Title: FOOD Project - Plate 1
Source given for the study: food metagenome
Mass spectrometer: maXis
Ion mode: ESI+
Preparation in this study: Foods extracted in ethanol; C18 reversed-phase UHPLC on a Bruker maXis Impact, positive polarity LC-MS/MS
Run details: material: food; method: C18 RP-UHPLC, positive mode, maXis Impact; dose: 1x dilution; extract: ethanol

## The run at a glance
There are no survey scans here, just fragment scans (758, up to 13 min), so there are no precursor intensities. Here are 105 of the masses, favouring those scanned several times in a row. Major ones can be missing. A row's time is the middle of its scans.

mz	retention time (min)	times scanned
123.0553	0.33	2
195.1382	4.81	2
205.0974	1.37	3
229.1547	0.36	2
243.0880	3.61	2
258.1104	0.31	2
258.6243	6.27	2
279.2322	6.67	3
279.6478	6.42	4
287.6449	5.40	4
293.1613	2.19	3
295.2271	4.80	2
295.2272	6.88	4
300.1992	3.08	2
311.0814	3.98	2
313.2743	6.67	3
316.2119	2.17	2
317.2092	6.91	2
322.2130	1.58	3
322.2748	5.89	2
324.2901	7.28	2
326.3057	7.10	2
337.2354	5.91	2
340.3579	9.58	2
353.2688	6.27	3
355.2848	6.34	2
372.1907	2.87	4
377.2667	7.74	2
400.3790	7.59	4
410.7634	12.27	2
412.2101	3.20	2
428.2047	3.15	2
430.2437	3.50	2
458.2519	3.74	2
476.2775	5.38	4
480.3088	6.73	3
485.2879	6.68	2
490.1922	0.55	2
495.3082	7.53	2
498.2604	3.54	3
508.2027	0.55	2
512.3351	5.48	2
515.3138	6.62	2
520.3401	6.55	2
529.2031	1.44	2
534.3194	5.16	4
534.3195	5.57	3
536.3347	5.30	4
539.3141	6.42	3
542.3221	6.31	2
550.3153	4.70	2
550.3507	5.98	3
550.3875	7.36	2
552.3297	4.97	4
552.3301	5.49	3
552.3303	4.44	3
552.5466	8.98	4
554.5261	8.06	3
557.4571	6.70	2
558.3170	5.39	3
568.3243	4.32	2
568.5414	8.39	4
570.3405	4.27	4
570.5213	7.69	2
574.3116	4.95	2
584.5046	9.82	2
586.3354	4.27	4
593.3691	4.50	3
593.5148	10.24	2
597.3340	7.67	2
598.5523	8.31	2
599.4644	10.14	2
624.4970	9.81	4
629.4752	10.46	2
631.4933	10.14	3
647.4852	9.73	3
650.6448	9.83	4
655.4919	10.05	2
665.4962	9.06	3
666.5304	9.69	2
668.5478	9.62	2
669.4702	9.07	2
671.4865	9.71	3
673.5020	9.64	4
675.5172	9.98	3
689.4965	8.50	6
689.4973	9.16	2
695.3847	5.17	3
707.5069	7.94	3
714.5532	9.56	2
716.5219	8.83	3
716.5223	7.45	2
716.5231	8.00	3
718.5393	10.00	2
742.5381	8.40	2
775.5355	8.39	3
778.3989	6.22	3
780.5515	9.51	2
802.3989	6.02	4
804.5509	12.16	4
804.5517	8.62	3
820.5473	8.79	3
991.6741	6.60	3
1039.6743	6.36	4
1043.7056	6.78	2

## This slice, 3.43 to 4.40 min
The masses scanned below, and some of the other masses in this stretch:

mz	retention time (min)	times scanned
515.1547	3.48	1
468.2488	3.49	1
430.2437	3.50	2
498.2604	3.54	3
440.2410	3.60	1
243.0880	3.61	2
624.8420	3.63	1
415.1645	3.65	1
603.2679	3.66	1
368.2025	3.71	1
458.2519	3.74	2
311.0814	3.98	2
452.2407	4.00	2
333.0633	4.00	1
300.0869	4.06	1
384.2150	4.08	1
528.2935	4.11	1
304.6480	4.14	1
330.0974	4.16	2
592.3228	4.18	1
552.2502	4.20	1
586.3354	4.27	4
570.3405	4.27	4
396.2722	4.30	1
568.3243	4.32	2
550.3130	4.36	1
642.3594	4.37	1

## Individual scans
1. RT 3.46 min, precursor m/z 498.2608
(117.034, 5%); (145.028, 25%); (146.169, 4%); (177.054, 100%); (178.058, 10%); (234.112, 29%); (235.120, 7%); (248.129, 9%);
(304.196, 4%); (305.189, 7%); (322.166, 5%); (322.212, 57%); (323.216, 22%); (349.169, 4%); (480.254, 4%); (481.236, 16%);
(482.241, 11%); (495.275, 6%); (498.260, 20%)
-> The ion is C27H36N3O6+. Estimated probability 1.00.
Fragment ions: 117.034 = C8H5O+; 145.028 = C9H5O2+; 177.054 = C10H9O3+; 234.112 = C13H16NO3+; 248.129 = C14H18NO3+; 305.189 = C22H25O+; 322.166 = C17H24NO5+; 322.212 = C17H28N3O3+; 482.241 = C27H34N2O6+•; 498.260 = C27H36N3O6+ (precursor)

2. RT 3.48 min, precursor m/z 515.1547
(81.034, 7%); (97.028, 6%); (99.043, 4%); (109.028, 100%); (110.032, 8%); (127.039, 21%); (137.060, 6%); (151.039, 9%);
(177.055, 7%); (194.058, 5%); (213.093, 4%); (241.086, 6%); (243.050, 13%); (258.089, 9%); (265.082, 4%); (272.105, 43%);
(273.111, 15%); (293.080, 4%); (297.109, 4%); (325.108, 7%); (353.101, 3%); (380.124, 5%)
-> By mass alone: 137.060 C8H9O2+, 109.028 C6H5O2+, 97.028 C5H5O2+, 81.034 C5H5O+.

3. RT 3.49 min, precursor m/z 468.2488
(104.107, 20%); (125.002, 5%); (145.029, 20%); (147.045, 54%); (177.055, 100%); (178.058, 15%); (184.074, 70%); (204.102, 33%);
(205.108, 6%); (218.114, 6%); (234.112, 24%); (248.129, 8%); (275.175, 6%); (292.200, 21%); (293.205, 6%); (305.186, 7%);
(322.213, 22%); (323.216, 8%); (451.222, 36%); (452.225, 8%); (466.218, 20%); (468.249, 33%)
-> Formula candidates: C26H34N3O5+, score 0.63. If C26H34N3O5+: fragments: 451.222 C26H31N2O5+, 322.213 C17H28N3O3+, 305.186 C17H25N2O3+, 275.175 C16H23N2O2+, 248.129 C14H18NO3+, 234.112 C13H16NO3+, 218.114 C8H16N3O4+, 204.102 C12H14NO2+, 177.055 C10H9O3+, 147.045 C9H7O2+, 145.029 C9H5O2+, 104.107 C5H14NO+. Mass differences fit NH3 to 451.222.

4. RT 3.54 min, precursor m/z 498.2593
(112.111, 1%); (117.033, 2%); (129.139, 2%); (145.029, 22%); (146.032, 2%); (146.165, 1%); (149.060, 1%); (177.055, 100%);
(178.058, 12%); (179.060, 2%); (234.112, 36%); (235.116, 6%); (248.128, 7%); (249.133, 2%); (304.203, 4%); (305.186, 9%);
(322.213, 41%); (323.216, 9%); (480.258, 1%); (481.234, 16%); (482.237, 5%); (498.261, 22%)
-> The ion is C27H36N3O6+. Estimated probability 1.00.
Fragment ions: 145.029 = C9H5O2+; 177.055 = C10H9O3+; 234.112 = C13H16NO3+; 248.128 = C14H18NO3+; 305.186 = C17H25N2O3+; 322.213 = C17H28N3O3+; 481.234 = C27H33N2O6+; 498.261 = C27H36N3O6+ (precursor)

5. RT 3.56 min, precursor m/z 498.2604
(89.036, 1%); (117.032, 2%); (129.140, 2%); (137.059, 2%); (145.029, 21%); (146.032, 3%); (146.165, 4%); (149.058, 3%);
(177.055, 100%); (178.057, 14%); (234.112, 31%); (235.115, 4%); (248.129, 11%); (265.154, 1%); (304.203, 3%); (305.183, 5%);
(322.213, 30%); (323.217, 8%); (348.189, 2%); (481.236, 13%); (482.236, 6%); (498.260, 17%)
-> The ion is C27H36N3O6+. Estimated probability 1.00. Likely class: Phenols.
Fragment ions: 145.029 = C9H5O2+; 177.055 = C10H9O3+; 234.112 = C13H16NO3+; 248.129 = C14H18NO3+; 322.213 = C17H28N3O3+; 498.260 = C27H36N3O6+ (precursor)

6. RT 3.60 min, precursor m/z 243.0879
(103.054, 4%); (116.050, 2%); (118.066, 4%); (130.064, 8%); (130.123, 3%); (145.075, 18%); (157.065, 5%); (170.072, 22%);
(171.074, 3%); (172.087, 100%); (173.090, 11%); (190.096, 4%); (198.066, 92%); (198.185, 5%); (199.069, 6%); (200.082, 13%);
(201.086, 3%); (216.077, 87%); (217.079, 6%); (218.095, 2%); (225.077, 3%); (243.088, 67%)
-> Level 2: lumichrome | C12H10N4O2 | [M+H]+ | c12cc(C)c(C)cc1nc1[nH]c(=O)[nH]c(=O)c1n2.
Fragment ions: 103.054 = C8H7+; 130.064 = C9H8N+; 145.075 = C9H9N2+; 170.072 = C10H8N3+; 172.087 = C10H10N3+; 198.066 = C11H8N3O+; 200.082 = C11H10N3O+; 216.077 = C11H10N3O2+; 243.088 = C12H11N4O2+ (precursor)

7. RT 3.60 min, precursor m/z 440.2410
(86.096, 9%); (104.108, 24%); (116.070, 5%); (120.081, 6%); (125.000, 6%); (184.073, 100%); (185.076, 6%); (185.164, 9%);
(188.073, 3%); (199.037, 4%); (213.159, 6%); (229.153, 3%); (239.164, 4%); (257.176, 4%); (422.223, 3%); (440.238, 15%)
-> [M+H]+ of PC 11:0, C19H38NO8P. Estimated probability 0.95.
Fragment ions: 86.096 = C5H12N+; 104.108 = C5H14NO+; 116.070 = C5H10NO2+; 120.081 = C8H10N+; 125.000 = C2H6O4P+; 440.238 = C19H39NO8P+ (precursor)

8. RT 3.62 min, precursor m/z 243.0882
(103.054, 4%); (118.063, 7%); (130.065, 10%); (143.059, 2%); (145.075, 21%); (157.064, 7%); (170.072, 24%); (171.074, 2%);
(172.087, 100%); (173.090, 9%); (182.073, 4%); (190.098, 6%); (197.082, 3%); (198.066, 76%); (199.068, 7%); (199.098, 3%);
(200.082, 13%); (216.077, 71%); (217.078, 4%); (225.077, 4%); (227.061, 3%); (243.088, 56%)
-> [M+H]+, C12H10N4O2, Cc1cc2nc3[nH]c(=O)[nH]c(=O)c3nc2cc1C, lumichrome [level 2].
Fragment ions: 103.054 = C8H7+; 130.065 = C9H8N+; 145.075 = C9H9N2+; 170.072 = C10H8N3+; 172.087 = C10H10N3+; 197.082 = C11H9N4+; 198.066 = C11H8N3O+; 199.098 = C11H11N4+; 200.082 = C11H10N3O+; 216.077 = C11H10N3O2+; 243.088 = C12H11N4O2+ (precursor)

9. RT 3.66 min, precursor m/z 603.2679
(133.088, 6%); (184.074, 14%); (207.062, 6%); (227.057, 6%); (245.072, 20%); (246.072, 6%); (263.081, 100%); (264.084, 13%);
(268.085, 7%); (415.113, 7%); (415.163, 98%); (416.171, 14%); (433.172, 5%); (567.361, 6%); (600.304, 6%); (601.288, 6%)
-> Formula candidates: C32H40N2NaO8+, score 0.32.

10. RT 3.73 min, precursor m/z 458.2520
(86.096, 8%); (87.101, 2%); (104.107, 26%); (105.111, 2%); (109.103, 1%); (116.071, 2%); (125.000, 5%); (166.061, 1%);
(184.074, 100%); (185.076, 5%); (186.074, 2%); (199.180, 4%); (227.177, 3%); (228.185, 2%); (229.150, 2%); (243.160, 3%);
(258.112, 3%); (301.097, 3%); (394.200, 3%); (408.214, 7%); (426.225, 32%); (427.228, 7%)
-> Best ion formula, uncertain: C19H41NO9P+. Estimated probability 0.51.
Fragment ions: 86.096 = C5H12N+; 104.107 = C5H14NO+; 125.000 = C2H6O4P+; 408.214 = C18H35NO7P+; 426.225 = C18H37NO8P+

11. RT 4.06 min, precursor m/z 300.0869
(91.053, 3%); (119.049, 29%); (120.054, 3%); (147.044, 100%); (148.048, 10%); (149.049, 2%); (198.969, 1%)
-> The ion is C16H14NO5+. Estimated probability 1.00.
Fragment ions: 119.049 = C8H7O+; 147.044 = C9H7O2+

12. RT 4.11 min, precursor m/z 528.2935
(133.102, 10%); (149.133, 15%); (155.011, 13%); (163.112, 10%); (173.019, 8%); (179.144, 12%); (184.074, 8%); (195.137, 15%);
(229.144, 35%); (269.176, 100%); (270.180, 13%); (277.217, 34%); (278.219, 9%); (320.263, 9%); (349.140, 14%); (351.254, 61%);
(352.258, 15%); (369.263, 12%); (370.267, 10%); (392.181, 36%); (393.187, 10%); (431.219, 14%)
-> By mass alone: 163.112 C11H15O+.

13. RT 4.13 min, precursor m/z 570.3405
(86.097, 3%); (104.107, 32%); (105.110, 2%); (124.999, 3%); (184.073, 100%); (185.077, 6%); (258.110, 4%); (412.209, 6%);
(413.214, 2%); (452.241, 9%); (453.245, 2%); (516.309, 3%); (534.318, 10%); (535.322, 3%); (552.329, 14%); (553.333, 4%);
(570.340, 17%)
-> Tentatively the lipid LPC 18:1;O3 (C26H52NO10P, [M+H]+). Estimated probability 0.93.
Fragment ions: 104.107 = C5H14NO+; 412.209 = C17H35NO8P+; 452.241 = C20H39NO8P+; 534.318 = C26H49NO8P+; 552.329 = C26H51NO9P+; 570.340 = C26H53NO10P+ (precursor)

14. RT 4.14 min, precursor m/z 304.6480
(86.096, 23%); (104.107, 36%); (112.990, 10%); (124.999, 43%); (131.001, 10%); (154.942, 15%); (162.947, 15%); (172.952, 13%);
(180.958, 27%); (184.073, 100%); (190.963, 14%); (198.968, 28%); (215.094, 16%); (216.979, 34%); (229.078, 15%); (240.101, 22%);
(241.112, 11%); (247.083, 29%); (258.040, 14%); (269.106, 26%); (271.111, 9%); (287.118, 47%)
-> By mass alone: 104.107 C5H14NO+, 86.096 C5H12N+. Possible markers: 104.107 (choline).

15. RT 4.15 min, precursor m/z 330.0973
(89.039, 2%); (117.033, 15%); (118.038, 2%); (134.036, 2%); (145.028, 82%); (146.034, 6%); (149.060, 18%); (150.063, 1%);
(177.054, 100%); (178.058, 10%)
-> The ion is C17H16NO6+. Estimated probability 1.00. Likely class: Cinnamic acids and derivatives.
Fragment ions: 117.033 = C8H5O+; 145.028 = C9H5O2+; 149.060 = C9H9O2+; 177.054 = C10H9O3+

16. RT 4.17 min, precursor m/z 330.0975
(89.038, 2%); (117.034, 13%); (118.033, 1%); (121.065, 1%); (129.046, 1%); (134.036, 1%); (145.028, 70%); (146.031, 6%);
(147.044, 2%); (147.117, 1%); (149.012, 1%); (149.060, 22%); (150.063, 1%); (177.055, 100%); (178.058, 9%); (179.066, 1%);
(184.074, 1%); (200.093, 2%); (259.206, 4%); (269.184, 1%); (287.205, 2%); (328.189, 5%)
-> The ion is C17H16NO6+. Estimated probability 1.00.
Fragment ions: 117.034 = C8H5O+; 145.028 = C9H5O2+; 149.060 = C9H9O2+; 177.055 = C10H9O3+

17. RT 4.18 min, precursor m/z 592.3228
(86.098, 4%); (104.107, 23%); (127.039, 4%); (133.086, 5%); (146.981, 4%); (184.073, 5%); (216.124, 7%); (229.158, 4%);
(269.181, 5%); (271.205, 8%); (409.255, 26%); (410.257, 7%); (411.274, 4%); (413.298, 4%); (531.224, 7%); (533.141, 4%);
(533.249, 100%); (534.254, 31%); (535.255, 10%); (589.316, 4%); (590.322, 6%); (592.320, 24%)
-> Tentatively the lipid LPC 18:1;O3 (C26H52NO10P, [M+Na]+). Another ion of the same compound would help confirm this. Estimated probability 0.89.
Fragment ions: 104.107 = C5H14NO+; 133.086 = C6H13O3+; 216.124 = C10H18NO4+; 271.205 = C19H27O+; 409.255 = C21H38NaO6+; 533.249 = C23H43NaO10P+; 592.320 = C26H52NNaO10P+ (precursor)

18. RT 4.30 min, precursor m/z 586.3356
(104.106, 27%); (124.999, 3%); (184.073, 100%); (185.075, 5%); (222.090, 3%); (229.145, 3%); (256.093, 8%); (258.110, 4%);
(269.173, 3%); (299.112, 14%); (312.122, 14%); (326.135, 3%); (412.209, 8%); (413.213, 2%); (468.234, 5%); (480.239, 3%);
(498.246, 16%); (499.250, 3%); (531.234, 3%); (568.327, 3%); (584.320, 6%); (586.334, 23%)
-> Best ion formula, uncertain: C26H53NO11P+. Another ion of the same compound would help confirm this. Estimated probability 0.83.
Fragment ions: 104.106 = C5H14NO+; 299.112 = C14H19O7+; 312.122 = C11H23NO7P+; 412.209 = C17H35NO8P+; 498.246 = C21H41NO10P+; 586.334 = C26H53NO11P+ (precursor)

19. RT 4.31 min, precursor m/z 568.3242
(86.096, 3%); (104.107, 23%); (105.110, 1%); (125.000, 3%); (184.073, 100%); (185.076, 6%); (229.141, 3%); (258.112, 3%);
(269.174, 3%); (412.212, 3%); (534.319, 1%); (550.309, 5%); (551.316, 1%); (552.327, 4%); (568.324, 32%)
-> Tentatively the lipid PC 18:1;O2 (C26H50NO10P, [M+H]+). Estimated probability 0.87.
Fragment ions: 104.107 = C5H14NO+; 568.324 = C26H51NO10P+ (precursor)

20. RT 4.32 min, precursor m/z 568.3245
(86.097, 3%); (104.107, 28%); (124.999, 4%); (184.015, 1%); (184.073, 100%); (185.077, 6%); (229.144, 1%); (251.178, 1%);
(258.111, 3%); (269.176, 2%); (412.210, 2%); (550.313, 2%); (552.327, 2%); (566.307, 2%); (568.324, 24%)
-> Best ion formula, uncertain: C26H51NO10P+. Another ion of the same compound would help confirm this. Estimated probability 0.78.
Fragment ions: 104.107 = C5H14NO+; 568.324 = C26H51NO10P+ (precursor)

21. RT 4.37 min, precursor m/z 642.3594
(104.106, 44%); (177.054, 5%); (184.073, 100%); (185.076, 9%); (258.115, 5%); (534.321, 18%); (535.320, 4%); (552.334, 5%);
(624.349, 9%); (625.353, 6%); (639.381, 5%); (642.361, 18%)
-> Level 4: C33H45F2N7O4 | [M+H]+.
Fragment ions: 104.106 = C5H14NO+; 177.054 = C10H9O3+; 552.334 = C31H43FN5O3+; 624.349 = C33H44F2N7O3+; 642.361 = C33H46F2N7O4+ (precursor)

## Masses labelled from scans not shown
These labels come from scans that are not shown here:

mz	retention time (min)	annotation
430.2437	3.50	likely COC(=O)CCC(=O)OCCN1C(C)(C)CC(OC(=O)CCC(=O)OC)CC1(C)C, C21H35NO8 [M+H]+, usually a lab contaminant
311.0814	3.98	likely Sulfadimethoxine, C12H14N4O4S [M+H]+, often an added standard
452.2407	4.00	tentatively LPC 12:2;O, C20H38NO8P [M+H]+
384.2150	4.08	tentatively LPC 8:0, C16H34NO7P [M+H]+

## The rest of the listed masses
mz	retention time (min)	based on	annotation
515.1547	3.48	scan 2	not assigned
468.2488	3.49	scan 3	not assigned
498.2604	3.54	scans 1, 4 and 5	C27H36N3O6+
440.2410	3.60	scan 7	PC 11:0, C19H38NO8P [M+H]+
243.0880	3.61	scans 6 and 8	putatively lumichrome, C12H10N4O2 [M+H]+
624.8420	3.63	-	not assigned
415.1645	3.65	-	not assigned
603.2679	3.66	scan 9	not assigned
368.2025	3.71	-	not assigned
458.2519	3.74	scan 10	tentatively C19H41NO9P+
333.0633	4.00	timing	probably [M+Na]+ of the molecule that gives 311.0814 (likely Sulfadimethoxine), often an added standard
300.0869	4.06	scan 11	C16H14NO5+
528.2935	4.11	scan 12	not assigned
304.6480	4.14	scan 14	not assigned
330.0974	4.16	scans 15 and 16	C17H16NO6+
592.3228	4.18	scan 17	tentatively LPC 18:1;O3, C26H52NO10P [M+Na]+
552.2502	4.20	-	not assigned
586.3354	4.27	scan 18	tentatively C26H53NO11P+
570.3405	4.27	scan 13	tentatively LPC 18:1;O3, C26H52NO10P [M+H]+
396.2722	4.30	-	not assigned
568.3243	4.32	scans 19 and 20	tentatively PC 18:1;O2, C26H50NO10P [M+H]+
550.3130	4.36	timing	probably [M+H-H2O]+ of the molecule that gives 568.3243 (tentatively PC 18:1;O2)
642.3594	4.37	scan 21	probably C33H45F2N7O4 [M+H]+

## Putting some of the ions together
- At 3.98 min, 2 masses probably come from one molecule, likely Sulfadimethoxine (C12H14N4O4S), often an added standard: 311.0814 [M+H]+ and 333.0633 [M+Na]+.
- At 4.32 min, 2 masses probably come from one molecule, tentatively PC 18:1;O2 (C26H50NO10P): 568.3243 [M+H]+ and 550.3130 [M+H-H2O]+.